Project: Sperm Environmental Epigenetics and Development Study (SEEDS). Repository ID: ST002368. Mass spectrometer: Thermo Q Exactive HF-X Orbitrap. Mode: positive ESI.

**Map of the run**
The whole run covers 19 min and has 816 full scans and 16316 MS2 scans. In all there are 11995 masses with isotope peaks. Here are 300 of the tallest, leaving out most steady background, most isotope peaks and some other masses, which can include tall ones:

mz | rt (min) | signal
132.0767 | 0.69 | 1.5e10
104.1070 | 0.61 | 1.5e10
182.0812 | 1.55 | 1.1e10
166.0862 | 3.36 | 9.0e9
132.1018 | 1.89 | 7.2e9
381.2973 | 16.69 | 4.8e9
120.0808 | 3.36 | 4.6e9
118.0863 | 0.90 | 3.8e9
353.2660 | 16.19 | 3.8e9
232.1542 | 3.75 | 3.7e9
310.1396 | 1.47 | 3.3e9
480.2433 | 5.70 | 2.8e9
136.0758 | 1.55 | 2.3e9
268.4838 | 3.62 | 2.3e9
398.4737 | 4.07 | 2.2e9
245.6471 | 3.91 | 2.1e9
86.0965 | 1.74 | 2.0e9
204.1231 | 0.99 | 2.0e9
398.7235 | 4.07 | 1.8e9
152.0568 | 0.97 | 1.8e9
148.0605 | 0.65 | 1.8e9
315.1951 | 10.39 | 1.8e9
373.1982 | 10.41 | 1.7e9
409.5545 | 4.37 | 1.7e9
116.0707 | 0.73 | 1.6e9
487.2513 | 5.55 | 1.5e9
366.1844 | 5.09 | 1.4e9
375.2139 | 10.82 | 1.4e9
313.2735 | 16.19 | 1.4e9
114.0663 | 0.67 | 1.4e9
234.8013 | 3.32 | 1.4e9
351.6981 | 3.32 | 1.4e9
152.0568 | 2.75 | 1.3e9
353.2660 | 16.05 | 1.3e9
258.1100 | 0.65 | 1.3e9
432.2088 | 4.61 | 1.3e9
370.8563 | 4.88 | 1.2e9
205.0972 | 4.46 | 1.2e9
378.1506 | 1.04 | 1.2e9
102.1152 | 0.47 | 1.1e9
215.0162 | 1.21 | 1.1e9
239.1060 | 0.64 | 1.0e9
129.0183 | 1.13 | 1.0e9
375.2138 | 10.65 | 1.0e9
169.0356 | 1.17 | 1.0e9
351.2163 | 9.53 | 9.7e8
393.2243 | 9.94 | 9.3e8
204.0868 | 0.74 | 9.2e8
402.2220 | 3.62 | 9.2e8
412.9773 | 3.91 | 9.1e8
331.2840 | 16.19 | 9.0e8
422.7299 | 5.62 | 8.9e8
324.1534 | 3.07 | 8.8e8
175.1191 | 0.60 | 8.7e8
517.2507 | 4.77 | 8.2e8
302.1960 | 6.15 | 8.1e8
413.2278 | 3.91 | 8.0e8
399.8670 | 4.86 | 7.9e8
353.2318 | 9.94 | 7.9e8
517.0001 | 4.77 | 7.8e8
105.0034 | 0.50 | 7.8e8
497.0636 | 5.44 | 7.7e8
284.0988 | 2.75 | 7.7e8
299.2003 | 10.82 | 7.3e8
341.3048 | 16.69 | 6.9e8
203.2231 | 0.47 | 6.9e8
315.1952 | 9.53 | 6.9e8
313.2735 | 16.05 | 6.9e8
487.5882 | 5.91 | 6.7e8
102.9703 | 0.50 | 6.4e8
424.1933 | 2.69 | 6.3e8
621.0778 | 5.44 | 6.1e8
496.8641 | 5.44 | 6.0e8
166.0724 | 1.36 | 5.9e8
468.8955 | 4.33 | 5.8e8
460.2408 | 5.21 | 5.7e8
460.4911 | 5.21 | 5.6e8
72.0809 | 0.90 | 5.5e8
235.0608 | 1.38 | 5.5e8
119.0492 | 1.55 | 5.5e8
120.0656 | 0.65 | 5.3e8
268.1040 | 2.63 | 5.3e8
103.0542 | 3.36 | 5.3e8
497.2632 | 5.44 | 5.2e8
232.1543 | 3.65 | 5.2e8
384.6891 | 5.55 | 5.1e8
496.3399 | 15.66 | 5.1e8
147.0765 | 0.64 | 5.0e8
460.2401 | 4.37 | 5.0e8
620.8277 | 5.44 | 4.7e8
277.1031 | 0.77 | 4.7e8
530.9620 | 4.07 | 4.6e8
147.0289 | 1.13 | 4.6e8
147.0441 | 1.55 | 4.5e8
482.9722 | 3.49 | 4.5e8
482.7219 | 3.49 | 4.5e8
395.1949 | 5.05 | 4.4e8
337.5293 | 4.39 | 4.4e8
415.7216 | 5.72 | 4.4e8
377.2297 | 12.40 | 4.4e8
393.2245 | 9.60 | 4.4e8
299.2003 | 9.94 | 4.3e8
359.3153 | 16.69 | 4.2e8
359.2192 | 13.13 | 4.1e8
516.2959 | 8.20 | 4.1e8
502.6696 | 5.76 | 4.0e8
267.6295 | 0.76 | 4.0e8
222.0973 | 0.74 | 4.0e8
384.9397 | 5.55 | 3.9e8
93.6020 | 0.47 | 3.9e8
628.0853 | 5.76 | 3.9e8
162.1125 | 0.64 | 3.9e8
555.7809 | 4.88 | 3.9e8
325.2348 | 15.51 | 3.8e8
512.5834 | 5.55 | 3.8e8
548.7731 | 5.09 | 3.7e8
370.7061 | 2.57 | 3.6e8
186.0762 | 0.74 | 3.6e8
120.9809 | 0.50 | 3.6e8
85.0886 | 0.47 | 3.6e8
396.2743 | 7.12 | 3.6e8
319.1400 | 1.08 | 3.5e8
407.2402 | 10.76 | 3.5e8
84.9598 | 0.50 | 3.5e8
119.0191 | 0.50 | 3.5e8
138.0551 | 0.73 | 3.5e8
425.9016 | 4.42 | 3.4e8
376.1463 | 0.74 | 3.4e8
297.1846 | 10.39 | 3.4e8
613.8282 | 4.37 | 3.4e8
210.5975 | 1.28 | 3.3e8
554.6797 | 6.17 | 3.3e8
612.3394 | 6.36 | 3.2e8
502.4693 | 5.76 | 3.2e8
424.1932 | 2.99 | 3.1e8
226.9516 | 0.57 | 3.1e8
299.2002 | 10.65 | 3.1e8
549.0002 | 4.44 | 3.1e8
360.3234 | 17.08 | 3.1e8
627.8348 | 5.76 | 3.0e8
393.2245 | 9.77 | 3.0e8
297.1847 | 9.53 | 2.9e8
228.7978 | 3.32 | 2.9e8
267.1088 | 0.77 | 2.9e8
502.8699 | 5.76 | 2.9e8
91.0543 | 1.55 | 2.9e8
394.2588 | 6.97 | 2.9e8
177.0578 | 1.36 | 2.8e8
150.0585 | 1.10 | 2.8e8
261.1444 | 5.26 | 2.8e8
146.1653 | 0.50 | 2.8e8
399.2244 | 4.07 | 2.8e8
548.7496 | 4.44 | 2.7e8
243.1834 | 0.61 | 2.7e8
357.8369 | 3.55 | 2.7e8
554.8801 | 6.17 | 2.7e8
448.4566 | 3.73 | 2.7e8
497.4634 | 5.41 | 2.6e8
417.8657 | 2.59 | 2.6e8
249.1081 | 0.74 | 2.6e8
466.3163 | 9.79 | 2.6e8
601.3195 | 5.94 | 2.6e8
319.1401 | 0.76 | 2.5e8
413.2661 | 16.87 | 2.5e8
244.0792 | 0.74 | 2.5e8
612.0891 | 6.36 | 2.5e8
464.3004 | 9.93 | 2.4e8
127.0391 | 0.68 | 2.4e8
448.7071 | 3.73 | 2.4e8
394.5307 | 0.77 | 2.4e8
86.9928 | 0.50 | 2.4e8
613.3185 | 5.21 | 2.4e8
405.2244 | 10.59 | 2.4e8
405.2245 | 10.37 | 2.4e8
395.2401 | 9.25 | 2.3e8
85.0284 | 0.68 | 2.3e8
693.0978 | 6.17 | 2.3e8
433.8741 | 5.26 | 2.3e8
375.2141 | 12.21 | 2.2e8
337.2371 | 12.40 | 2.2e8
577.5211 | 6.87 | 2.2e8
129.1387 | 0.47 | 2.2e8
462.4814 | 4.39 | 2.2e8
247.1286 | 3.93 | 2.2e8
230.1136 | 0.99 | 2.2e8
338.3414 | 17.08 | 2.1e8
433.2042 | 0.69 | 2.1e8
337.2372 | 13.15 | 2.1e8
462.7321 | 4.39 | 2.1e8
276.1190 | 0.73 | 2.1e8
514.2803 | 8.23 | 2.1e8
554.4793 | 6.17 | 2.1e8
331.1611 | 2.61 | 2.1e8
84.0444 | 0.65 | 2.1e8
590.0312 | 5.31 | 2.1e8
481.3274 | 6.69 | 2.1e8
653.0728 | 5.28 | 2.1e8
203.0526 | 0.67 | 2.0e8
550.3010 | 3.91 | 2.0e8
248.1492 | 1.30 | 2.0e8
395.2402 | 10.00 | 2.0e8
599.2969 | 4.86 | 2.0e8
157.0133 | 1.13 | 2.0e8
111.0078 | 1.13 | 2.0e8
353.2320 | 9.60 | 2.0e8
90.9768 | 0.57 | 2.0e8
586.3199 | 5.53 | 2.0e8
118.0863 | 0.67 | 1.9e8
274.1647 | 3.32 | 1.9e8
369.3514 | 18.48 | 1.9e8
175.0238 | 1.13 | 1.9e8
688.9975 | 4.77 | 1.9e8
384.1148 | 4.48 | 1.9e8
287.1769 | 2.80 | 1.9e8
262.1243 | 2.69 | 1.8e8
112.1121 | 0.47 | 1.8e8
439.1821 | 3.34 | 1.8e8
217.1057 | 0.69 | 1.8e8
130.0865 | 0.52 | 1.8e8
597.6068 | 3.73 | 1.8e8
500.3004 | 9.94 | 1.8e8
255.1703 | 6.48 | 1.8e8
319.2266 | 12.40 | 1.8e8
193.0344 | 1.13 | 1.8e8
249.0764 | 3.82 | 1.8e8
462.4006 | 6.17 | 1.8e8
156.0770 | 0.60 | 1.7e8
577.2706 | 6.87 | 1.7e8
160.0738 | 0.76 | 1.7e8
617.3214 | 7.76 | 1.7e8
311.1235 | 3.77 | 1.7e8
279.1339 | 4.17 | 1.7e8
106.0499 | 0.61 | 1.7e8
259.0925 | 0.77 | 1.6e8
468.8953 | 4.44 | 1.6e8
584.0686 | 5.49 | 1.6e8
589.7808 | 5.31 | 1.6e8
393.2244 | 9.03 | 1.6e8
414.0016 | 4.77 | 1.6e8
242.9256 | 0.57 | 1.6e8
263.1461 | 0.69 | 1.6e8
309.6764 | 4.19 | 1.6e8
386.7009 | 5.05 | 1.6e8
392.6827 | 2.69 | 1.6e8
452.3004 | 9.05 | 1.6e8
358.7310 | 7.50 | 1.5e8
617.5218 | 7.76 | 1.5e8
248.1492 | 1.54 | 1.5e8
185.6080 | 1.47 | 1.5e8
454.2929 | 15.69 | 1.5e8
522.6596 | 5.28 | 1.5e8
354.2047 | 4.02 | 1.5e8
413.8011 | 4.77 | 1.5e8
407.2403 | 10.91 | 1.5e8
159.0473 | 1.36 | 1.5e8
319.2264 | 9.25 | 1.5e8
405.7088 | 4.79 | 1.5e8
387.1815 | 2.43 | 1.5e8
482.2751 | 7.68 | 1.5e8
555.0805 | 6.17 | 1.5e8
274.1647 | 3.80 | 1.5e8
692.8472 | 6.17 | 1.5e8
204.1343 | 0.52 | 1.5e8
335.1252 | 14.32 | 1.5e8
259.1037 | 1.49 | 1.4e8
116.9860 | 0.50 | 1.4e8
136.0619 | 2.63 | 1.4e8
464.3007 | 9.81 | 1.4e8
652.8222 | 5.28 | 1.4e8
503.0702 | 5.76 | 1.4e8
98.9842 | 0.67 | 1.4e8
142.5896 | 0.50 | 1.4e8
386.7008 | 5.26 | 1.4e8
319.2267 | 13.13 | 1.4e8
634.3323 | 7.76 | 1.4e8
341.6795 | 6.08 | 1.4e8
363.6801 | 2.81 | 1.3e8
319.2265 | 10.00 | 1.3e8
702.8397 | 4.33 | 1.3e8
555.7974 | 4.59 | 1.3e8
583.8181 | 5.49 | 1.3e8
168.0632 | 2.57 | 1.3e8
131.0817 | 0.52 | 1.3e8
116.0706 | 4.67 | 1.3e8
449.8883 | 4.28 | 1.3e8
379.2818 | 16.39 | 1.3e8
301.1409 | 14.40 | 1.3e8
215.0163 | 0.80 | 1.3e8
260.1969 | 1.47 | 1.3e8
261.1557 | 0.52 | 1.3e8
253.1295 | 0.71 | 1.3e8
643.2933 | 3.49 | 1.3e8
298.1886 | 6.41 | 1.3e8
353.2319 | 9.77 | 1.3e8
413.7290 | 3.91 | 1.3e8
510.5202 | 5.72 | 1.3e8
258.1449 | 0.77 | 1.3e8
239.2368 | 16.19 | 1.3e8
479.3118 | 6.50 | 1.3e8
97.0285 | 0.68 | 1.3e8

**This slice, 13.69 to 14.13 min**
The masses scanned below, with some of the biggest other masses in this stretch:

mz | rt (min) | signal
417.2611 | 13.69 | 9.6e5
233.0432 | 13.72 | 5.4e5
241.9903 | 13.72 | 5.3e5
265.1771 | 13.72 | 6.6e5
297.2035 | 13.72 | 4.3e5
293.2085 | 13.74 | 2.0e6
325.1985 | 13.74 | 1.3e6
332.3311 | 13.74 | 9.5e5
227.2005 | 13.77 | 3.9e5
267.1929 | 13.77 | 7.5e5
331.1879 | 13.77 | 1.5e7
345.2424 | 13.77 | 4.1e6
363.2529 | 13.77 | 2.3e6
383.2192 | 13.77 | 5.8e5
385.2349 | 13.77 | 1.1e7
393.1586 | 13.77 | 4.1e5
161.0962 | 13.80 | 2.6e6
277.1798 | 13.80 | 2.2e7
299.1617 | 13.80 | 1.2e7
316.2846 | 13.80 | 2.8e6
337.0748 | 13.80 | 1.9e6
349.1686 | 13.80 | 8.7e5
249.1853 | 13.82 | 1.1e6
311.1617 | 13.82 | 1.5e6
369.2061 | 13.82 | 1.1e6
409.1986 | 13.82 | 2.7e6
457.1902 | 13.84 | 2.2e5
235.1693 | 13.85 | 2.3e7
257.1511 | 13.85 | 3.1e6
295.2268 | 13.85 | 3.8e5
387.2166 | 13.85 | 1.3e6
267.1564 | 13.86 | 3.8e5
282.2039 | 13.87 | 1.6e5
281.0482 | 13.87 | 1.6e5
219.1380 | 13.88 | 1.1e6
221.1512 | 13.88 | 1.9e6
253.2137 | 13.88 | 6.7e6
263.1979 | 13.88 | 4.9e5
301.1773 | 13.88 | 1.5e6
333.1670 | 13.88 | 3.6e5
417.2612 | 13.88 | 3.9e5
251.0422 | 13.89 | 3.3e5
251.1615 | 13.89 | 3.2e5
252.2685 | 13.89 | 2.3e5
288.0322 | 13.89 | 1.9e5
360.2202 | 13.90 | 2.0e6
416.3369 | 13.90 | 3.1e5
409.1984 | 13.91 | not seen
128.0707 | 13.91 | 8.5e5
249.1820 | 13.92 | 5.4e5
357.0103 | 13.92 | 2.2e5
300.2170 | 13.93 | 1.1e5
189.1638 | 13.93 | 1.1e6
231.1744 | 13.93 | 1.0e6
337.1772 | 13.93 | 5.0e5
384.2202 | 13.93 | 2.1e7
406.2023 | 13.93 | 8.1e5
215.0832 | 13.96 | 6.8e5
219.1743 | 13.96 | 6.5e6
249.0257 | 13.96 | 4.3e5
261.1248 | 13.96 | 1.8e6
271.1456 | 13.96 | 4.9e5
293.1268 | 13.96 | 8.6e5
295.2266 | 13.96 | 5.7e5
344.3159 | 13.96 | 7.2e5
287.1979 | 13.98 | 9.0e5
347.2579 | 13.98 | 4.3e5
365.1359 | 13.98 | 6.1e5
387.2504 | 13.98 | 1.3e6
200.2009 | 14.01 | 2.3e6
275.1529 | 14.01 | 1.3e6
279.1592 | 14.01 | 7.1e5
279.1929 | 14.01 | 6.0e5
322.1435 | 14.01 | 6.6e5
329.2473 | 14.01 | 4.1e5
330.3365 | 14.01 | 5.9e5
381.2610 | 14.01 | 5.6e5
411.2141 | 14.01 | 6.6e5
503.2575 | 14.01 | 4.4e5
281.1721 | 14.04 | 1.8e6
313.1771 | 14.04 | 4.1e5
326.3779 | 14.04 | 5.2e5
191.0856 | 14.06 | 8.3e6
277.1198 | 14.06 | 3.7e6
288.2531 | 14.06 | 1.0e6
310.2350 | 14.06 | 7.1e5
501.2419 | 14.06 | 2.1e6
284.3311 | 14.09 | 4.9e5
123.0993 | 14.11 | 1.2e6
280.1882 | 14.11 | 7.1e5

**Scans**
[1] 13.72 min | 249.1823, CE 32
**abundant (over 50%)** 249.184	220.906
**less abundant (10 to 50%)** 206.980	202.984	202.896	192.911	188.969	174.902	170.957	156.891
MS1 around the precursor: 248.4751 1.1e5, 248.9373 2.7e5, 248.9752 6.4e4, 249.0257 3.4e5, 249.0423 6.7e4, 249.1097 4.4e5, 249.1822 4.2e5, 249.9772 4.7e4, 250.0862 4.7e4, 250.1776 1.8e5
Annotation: Likely inorganic or metal-containing ion. The spectrum may be mixed.

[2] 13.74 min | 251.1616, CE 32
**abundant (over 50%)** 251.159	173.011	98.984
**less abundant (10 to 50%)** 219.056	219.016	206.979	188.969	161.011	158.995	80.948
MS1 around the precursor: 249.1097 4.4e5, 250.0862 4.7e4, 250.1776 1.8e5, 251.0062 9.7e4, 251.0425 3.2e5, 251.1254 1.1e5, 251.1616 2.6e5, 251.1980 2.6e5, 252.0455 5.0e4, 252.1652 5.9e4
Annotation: Formula: undetermined. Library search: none. The spectrum may be mixed.

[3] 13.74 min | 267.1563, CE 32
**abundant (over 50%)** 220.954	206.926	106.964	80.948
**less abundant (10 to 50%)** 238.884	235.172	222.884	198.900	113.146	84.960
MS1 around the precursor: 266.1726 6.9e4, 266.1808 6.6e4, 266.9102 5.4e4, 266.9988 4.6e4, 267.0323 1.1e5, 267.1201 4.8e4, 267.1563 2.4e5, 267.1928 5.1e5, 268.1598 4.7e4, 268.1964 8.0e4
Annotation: Likely inorganic or metal-containing ion. This scan alone may not settle the call. The spectrum may be mixed.

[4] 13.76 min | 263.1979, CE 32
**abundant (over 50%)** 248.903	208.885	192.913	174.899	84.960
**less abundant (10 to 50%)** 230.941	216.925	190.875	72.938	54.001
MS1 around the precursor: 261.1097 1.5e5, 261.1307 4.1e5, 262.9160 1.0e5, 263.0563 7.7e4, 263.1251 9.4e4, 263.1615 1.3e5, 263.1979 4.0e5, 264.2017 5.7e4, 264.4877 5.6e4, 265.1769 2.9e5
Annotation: Likely inorganic or metal-containing ion. The spectrum may be mixed.

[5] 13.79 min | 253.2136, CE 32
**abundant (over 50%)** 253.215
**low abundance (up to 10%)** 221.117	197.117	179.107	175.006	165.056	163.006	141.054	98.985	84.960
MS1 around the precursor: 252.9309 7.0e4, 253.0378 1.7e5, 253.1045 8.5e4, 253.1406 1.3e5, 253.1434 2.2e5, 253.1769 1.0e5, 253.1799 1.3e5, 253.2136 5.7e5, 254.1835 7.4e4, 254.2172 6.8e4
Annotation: Formula: undetermined. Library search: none. The spectrum may be mixed.

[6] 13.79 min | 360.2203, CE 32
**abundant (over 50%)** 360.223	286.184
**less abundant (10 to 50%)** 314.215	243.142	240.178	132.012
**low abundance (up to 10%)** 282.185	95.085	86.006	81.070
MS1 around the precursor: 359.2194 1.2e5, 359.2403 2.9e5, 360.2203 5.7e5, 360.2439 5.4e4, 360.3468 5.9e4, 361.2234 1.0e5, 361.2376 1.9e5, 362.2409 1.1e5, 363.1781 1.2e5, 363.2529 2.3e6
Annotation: Mass differences fit CH2O2 to 314.215. Ranked ion formulas (unconfirmed): C18H34NO4S+, score 0.84. If right, neutral C18H33NO4S, [M+H]+. If C18H34NO4S+: fragment formulas: 314.215 C17H32NO2S+, 286.184 C15H28NO2S+, 243.142 C13H23O2S+, 240.178 C14H26NS+, 132.012 C4H6NO2S+, 95.085 C7H11+, 86.006 C3H4NS+, 81.070 C6H9+. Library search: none.

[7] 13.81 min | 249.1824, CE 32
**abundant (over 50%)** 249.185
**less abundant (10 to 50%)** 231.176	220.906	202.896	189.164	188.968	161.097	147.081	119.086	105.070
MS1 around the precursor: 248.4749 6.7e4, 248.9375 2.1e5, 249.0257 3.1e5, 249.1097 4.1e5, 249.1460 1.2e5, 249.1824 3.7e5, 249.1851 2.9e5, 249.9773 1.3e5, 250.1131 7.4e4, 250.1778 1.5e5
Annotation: Composition C16H25O2+; not identified further. The spectrum may be mixed.
Annotated peaks:
249.185 C16H25O2+ precursor
189.164 C14H21+ (C2H4O2 lost)
161.097 C11H13O+ (C5H12O lost)
147.081 C10H11O+
119.086 C9H11+
105.070 C8H9+

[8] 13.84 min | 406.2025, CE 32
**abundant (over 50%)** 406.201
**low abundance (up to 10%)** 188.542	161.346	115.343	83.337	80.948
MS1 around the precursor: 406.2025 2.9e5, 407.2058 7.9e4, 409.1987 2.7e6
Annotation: Ion formula probably C20H33NNaO4S+. This ion alone may not settle the call.

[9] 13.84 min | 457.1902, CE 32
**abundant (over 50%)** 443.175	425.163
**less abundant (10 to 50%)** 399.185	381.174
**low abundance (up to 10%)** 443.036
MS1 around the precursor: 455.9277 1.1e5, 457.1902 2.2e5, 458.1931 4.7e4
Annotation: Mass differences fit CH4O to 425.163. Ranked ion formulas (unconfirmed): C23H29N4O4S+, score 0.55. If right, neutral C23H28N4O4S, [M+H]+. If C23H29N4O4S+: assigned ions: 443.175 C22H27N4O4S+, 425.163 C22H25N4O3S+, 399.185 C21H27N4O2S+, 381.174 C21H25N4OS+. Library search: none.

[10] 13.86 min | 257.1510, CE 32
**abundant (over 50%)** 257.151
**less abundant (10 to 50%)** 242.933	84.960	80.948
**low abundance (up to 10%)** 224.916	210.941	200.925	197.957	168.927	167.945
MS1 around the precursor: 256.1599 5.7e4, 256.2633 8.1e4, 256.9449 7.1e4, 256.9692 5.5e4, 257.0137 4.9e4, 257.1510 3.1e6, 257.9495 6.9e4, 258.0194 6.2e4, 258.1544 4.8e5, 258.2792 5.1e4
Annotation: Ion formula probably C15H22NaO2+. This ion alone may not settle the call.

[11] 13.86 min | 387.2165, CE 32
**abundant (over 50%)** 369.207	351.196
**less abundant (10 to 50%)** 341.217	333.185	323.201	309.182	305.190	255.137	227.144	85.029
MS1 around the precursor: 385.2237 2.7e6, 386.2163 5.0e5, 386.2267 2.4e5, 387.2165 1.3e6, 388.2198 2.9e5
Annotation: Composition C23H31O5+; not identified further.
Annotated peaks:
369.207 C23H29O4+ (H2O lost)
351.196 C23H27O3+ (2 H2O lost)
333.185 C23H25O2+ (3 H2O lost)
323.201 C22H27O2+ (CH2O2 + H2O lost)
305.190 C22H25O+
255.137 C17H19O2+
227.144 C16H19O+
85.029 C4H5O2+

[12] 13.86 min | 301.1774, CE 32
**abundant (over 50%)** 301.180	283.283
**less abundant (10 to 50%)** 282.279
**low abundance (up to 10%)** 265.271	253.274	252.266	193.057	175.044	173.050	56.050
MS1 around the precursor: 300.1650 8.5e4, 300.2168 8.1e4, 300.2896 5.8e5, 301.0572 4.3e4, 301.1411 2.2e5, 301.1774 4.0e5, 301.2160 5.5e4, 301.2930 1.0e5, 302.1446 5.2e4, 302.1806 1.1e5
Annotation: Small ions: 56.050 C3H6N+. Formula: undetermined. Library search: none. The spectrum may be mixed.

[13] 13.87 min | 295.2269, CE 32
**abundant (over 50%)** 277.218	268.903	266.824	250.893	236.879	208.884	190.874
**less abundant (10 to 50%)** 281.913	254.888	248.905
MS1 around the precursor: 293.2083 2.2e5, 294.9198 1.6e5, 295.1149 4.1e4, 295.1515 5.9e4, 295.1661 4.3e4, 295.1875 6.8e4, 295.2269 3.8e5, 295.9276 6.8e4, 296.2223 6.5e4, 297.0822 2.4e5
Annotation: Mass differences fit H2O to 277.218. Formula: undetermined. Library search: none. The spectrum may be mixed.

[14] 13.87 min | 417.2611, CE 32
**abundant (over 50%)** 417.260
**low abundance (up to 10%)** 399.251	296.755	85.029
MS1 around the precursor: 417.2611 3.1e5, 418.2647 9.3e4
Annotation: Ion formula probably C23H38NaO5+.
Annotated peaks:
417.260 C23H38NaO5+ precursor
399.251 C23H36NaO4+ (H2O lost)
85.029 C4H5O2+
Structure candidates for C23H38O5 [M+Na]+, most likely first:
CCCC(C)(C)CCC(O)C=CC1C(O)CC(=O)C1CC=CCCCC(=O)O 22%
Butaprost (free acid), CCCC1(C(O)CC=CC2C(O)CC(=O)C2CCCCCCC(=O)O)CCC1 6%
CCC(C)C(C)CCC(O)C=CC1C(O)CC(=O)C1CC=CCCCC(=O)O 4%
not listed 68%

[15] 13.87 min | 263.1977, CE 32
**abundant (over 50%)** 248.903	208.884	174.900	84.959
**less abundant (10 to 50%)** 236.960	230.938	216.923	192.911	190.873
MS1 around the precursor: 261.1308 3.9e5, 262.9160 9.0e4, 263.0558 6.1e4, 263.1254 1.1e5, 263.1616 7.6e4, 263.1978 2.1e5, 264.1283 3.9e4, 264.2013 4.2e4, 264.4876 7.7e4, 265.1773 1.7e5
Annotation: Likely inorganic or metal-containing ion. The spectrum may be mixed.

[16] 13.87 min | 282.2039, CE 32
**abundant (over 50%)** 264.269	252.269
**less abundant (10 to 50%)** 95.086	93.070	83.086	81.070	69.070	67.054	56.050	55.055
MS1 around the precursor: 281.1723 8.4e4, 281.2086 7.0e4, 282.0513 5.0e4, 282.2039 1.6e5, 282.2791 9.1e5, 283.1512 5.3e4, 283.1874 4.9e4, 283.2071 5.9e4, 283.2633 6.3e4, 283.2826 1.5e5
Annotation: Small ions: 83.086 C6H11+, 81.070 C6H9+, 69.070 C5H9+, 67.054 C5H7+, 56.050 C3H6N+, 55.055 C4H7+. Formula: undetermined. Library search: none. The spectrum may be mixed.

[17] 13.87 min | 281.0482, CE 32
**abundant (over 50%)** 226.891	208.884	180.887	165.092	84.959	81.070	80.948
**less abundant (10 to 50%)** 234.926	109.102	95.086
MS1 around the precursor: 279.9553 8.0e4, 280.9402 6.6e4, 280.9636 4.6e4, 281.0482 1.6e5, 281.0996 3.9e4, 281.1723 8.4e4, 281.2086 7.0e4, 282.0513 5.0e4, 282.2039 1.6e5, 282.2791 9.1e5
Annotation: Likely inorganic or metal-containing ion. This scan alone may not settle the call. The spectrum may be mixed.

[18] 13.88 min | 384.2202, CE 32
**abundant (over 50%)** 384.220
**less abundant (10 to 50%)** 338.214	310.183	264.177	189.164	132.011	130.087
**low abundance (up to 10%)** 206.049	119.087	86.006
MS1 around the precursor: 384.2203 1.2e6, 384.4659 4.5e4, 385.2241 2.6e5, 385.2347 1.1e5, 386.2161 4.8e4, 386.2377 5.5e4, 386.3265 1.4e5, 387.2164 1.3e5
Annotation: Likely formula C20H33NO4S ([M+H]+, ion C20H34NO4S+).
Annotated peaks:
384.220 C20H34NO4S+ precursor
338.214 C19H32NO2S+ (CH2O2 lost)
310.183 C17H28NO2S+ (C3H6O2 lost)
264.177 C16H26NS+
206.049 C7H12NO4S+
189.164 C14H21+
132.011 C4H6NO2S+
130.087 C6H12NO2+
86.006 C3H4NS+

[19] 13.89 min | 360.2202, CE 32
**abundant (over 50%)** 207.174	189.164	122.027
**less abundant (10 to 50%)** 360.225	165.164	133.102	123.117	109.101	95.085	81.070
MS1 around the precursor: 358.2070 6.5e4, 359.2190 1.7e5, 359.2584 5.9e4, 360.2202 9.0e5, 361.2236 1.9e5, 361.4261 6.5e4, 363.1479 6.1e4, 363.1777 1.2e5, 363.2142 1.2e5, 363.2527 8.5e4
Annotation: Likely formula C18H33NO4S ([M+H]+, ion C18H34NO4S+). Class: Carboxylic acids and derivatives.
Annotated peaks:
207.174 C14H23O+
189.164 C14H21+
165.164 C12H21+
133.102 C10H13+
123.117 C9H15+
122.027 C3H8NO2S+
109.101 C8H13+
95.085 C7H11+
81.070 C6H9+

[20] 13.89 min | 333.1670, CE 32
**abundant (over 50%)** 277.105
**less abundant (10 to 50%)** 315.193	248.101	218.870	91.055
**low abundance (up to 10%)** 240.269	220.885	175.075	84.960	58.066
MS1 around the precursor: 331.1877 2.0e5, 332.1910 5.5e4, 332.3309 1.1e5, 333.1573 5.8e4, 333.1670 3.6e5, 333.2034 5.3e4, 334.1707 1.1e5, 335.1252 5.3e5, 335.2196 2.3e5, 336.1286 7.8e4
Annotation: Mass differences fit C4H8 to 277.105. Small ions: 91.055 C7H7+, 58.066 C3H8N+. Often a marker: 91.055 (benzyl or tropylium); isomers are possible. Formula: undetermined. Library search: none.

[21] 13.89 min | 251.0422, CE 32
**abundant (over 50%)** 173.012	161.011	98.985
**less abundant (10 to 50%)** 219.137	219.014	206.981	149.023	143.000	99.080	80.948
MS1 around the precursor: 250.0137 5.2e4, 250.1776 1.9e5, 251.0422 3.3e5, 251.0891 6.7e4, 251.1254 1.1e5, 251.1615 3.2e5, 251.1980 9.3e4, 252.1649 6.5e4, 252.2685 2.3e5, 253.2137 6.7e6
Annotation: Likely metal adduct ion. The spectrum may be mixed.

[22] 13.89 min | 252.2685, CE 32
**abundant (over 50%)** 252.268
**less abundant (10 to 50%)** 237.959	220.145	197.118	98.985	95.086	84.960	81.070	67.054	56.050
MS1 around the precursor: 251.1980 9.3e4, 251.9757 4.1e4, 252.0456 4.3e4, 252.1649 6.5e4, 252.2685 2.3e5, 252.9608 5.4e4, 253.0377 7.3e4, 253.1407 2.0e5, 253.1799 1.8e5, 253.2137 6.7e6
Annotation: Small ions: 95.086 C7H11+, 81.070 C6H9+, 67.054 C5H7+, 56.050 C3H6N+. Formula: undetermined. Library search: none. The spectrum may be mixed.

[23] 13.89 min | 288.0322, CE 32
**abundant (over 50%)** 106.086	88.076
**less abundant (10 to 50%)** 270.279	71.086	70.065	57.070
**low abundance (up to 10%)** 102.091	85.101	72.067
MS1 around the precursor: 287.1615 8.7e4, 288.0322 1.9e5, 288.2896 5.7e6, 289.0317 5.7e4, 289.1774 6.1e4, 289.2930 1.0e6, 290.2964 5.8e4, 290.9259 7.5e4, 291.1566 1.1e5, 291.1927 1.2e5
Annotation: Small ions: 85.101 C6H13+, 71.086 C5H11+, 70.065 C4H8N+, 57.070 C4H9+. Often a marker: 70.065 (proline immonium); isomers are possible. Formula: undetermined. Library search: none. The spectrum may be mixed.

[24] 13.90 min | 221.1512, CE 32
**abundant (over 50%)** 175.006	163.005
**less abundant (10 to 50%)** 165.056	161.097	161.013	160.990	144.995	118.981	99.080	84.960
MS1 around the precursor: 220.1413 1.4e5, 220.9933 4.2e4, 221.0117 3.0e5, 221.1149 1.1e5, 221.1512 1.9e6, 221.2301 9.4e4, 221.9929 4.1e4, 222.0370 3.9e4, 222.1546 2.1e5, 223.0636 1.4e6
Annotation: Small ions: 99.080 C6H11O+. Formula: undetermined. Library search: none.

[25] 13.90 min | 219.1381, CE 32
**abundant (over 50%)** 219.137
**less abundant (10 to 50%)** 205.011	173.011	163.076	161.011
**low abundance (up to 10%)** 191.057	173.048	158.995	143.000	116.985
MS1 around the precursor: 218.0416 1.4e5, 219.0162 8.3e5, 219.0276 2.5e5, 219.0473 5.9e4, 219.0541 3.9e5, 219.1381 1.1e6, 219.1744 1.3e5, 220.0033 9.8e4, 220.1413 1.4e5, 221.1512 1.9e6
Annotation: Ion formula probably C14H19O2+. May be an in-source fragment. The spectrum may be mixed.

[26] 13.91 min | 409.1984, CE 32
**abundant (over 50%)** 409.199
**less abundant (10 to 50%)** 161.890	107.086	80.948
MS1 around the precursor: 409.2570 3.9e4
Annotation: Composition C23H30NaO5+; not identified further. This ion alone may not settle the call.

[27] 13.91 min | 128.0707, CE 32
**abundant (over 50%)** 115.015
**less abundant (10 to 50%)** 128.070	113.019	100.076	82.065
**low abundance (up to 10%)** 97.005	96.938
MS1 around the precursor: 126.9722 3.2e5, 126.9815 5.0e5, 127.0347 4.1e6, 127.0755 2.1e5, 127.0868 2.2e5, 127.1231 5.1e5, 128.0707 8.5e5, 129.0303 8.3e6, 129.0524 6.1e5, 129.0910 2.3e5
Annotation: Composition C6H10NO2+; not identified further. Some main peaks are unassigned, so the spectrum may be mixed.

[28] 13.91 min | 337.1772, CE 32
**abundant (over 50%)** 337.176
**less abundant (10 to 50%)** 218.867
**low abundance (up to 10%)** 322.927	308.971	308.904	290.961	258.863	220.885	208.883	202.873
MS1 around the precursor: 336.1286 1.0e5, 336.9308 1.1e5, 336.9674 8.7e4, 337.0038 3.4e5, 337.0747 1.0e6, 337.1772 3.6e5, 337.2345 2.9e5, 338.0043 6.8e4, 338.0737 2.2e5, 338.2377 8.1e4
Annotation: Ion formula probably C20H26NaO3+. This ion alone may not settle the call. The spectrum may be mixed.

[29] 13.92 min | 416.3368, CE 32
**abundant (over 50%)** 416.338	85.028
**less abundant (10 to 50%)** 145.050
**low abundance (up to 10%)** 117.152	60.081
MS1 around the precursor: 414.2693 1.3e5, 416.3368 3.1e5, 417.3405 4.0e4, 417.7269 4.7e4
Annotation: A weak lead: CAR 16:0;O, C23H45NO5, [M+H]+.
Annotated peaks:
416.338 C23H46NO5+ precursor
145.050 C6H9O4+
85.028 C4H5O2+
60.081 C3H10N+

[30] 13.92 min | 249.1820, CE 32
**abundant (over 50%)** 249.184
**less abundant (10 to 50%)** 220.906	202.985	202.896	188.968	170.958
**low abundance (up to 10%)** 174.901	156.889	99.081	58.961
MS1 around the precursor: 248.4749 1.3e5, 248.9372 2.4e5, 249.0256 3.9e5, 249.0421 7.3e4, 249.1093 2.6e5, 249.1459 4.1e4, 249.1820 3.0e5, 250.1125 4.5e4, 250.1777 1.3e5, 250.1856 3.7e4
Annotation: Likely inorganic or metal-containing ion. The spectrum may be mixed.

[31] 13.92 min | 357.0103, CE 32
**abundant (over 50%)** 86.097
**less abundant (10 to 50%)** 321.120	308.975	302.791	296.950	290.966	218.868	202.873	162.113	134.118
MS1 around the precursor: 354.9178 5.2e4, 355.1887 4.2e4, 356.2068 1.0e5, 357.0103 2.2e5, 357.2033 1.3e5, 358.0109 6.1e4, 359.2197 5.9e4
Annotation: Likely inorganic or metal-containing ion.

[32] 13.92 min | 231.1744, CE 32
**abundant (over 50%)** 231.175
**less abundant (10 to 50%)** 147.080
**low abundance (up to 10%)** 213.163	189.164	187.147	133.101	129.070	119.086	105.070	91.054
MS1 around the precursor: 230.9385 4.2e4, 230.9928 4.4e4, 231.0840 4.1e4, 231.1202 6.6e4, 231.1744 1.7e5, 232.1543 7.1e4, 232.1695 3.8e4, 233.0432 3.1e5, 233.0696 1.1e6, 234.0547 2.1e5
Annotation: Composition C16H23O+; not identified further.
Annotated peaks:
231.175 C16H23O+ precursor
213.163 C16H21+ (H2O lost)
189.164 C14H21+ (C2H2O lost)
147.080 C10H11O+ (C6H12 lost)
133.101 C10H13+ (C6H10O lost)
129.070 C10H9+
119.086 C9H11+
105.070 C8H9+
91.054 C7H7+

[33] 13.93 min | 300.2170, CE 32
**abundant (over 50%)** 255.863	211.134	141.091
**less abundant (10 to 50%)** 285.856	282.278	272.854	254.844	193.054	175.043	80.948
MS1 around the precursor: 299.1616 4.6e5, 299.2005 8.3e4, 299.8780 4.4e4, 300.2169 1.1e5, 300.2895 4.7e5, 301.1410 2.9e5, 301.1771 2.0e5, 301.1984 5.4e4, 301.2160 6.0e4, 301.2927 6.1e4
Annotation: Small ions: 141.091 C8H13O2+. Formula: undetermined. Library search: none. The spectrum may be mixed.

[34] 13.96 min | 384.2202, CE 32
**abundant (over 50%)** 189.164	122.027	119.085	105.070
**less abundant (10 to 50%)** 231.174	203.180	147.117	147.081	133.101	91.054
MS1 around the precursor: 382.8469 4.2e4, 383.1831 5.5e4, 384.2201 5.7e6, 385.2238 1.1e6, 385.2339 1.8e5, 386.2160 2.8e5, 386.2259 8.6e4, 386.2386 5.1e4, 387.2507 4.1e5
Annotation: Likely formula C20H33NO4S ([M+H]+, ion C20H34NO4S+).
Annotated peaks:
231.174 C16H23O+
203.180 C15H23+
189.164 C14H21+
147.117 C11H15+
147.081 C10H11O+
133.101 C10H13+
122.027 C3H8NO2S+
119.085 C9H11+
105.070 C8H9+
91.054 C7H7+

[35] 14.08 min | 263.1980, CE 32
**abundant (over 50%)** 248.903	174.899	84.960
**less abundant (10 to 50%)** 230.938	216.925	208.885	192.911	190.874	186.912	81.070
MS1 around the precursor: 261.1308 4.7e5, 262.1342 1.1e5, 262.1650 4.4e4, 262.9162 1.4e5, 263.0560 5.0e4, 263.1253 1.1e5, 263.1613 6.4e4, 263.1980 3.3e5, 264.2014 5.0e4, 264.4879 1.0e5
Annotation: Likely inorganic or metal-containing ion. The spectrum may be mixed.

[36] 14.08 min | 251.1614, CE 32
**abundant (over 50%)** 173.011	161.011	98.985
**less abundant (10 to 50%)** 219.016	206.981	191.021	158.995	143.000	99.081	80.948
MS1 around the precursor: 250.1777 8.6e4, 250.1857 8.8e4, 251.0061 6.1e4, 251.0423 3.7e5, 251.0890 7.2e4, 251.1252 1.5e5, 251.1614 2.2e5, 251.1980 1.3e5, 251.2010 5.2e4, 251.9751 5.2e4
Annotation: Small ions: 99.081 C6H11O+. Formula: undetermined. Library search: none. The spectrum may be mixed.

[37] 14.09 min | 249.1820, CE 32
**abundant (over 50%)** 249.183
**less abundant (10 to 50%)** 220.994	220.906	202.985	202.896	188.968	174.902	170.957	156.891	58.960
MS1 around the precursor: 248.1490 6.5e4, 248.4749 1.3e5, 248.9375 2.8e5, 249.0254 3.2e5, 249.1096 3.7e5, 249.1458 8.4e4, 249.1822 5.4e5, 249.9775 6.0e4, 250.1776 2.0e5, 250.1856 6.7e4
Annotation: Likely inorganic or metal-containing ion. The spectrum may be mixed.

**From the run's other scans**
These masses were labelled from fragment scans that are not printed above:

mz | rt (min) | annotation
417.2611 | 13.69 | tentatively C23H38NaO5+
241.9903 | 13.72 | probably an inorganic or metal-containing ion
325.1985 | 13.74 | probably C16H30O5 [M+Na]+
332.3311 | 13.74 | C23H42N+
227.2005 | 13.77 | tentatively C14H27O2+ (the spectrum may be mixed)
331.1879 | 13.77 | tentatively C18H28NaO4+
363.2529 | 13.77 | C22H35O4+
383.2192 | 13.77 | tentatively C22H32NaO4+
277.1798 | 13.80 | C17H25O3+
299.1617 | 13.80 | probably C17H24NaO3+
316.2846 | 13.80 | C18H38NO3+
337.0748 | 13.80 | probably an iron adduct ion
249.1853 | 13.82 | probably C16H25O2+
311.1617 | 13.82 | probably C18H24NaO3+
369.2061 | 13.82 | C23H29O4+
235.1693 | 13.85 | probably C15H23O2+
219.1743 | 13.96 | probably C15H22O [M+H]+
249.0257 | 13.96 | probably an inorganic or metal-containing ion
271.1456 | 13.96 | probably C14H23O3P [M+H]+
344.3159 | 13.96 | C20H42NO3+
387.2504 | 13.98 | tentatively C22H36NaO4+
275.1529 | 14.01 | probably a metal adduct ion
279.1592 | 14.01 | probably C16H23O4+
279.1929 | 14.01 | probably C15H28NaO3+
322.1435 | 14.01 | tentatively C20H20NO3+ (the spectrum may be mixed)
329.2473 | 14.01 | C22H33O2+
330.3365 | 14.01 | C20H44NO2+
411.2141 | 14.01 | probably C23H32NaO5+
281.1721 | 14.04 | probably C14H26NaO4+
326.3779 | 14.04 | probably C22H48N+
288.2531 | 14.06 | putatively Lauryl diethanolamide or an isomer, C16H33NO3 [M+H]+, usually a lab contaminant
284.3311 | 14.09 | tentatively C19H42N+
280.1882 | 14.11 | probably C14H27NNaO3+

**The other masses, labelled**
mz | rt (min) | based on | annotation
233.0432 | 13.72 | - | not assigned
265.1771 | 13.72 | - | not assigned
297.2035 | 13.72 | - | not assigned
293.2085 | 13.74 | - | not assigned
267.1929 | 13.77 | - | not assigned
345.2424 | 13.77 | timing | probably [M+H-H2O]+ of the molecule that gives 363.2529 (C22H34O4)
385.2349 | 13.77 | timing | probably [M+Na]+ of the molecule that gives 363.2529 (C22H34O4)
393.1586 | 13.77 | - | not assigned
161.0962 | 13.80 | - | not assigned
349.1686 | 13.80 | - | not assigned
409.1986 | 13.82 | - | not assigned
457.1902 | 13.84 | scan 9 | not assigned
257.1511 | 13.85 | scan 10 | tentatively C15H22NaO2+
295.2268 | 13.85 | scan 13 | not assigned
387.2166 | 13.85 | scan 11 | C23H31O5+
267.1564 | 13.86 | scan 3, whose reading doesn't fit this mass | not assigned
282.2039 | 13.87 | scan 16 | not assigned
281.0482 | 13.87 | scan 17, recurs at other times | probably an inorganic or metal-containing ion (perhaps background, or a peak's tail)
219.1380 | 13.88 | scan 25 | tentatively C14H19O2+ (the spectrum may be mixed)
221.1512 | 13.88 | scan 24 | not assigned
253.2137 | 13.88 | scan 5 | not assigned
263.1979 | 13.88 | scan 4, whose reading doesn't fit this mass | not assigned
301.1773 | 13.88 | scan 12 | not assigned
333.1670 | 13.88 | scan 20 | not assigned
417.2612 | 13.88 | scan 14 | tentatively C23H38NaO5+
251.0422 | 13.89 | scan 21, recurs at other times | probably a metal adduct ion (perhaps background, or a peak's tail)
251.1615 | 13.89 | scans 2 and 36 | not assigned
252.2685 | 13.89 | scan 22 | not assigned
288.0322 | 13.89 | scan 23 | not assigned
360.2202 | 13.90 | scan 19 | probably C18H33NO4S [M+H]+
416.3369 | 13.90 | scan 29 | tentatively CAR 16:0;O, C23H45NO5 [M+H]+
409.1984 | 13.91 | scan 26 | probably C23H30NaO5+ (not in the survey scan, so doubtful)
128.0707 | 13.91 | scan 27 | probably C6H10NO2+ (the spectrum may be mixed)
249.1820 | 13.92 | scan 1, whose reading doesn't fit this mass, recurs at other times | not assigned (perhaps background, or a peak's tail)
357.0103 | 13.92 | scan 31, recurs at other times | probably an inorganic or metal-containing ion (perhaps background, or a peak's tail)
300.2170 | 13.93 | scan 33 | not assigned
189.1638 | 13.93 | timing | probably an in-source fragment of the molecule that gives 384.2202 (C20H33NO4S)
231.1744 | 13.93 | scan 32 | C16H23O+
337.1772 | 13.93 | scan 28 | tentatively C20H26NaO3+ (the spectrum may be mixed)
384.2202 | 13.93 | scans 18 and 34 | probably C20H33NO4S [M+H]+
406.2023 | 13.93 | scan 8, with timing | probably [M+Na]+ of the molecule that gives 384.2202 (C20H33NO4S)
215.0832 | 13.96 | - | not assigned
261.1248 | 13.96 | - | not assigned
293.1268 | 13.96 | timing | probably [M+Na]+ of the molecule that gives 271.1456 (C14H23O3P)
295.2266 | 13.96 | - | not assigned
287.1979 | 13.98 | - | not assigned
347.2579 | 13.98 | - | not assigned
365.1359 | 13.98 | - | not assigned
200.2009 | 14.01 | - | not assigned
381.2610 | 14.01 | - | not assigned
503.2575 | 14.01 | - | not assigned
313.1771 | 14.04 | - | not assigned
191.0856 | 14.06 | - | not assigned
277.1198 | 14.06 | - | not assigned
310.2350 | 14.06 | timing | probably [M+Na]+ of the molecule that gives 288.2531 (putatively Lauryl diethanolamide or an isomer), usually a lab contaminant
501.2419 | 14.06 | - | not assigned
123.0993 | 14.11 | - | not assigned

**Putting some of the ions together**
- At 13.77 min, 3 masses probably come from one molecule, C22H34O4: 363.2529 [M+H]+, 385.2349 [M+Na]+ and 345.2424 [M+H-H2O]+.
- At 13.93 min, 3 masses probably come from one molecule, C20H33NO4S: 384.2202 [M+H]+, 406.2023 [M+Na]+ and 189.1638 fragment.
- At 13.96 min, 2 masses probably come from one molecule, C14H23O3P: 271.1456 [M+H]+ and 293.1268 [M+Na]+.
- At 14.06 min, 2 masses probably come from one molecule, putatively Lauryl diethanolamide or an isomer (C16H33NO3), usually a lab contaminant: 288.2531 [M+H]+ and 310.2350 [M+Na]+.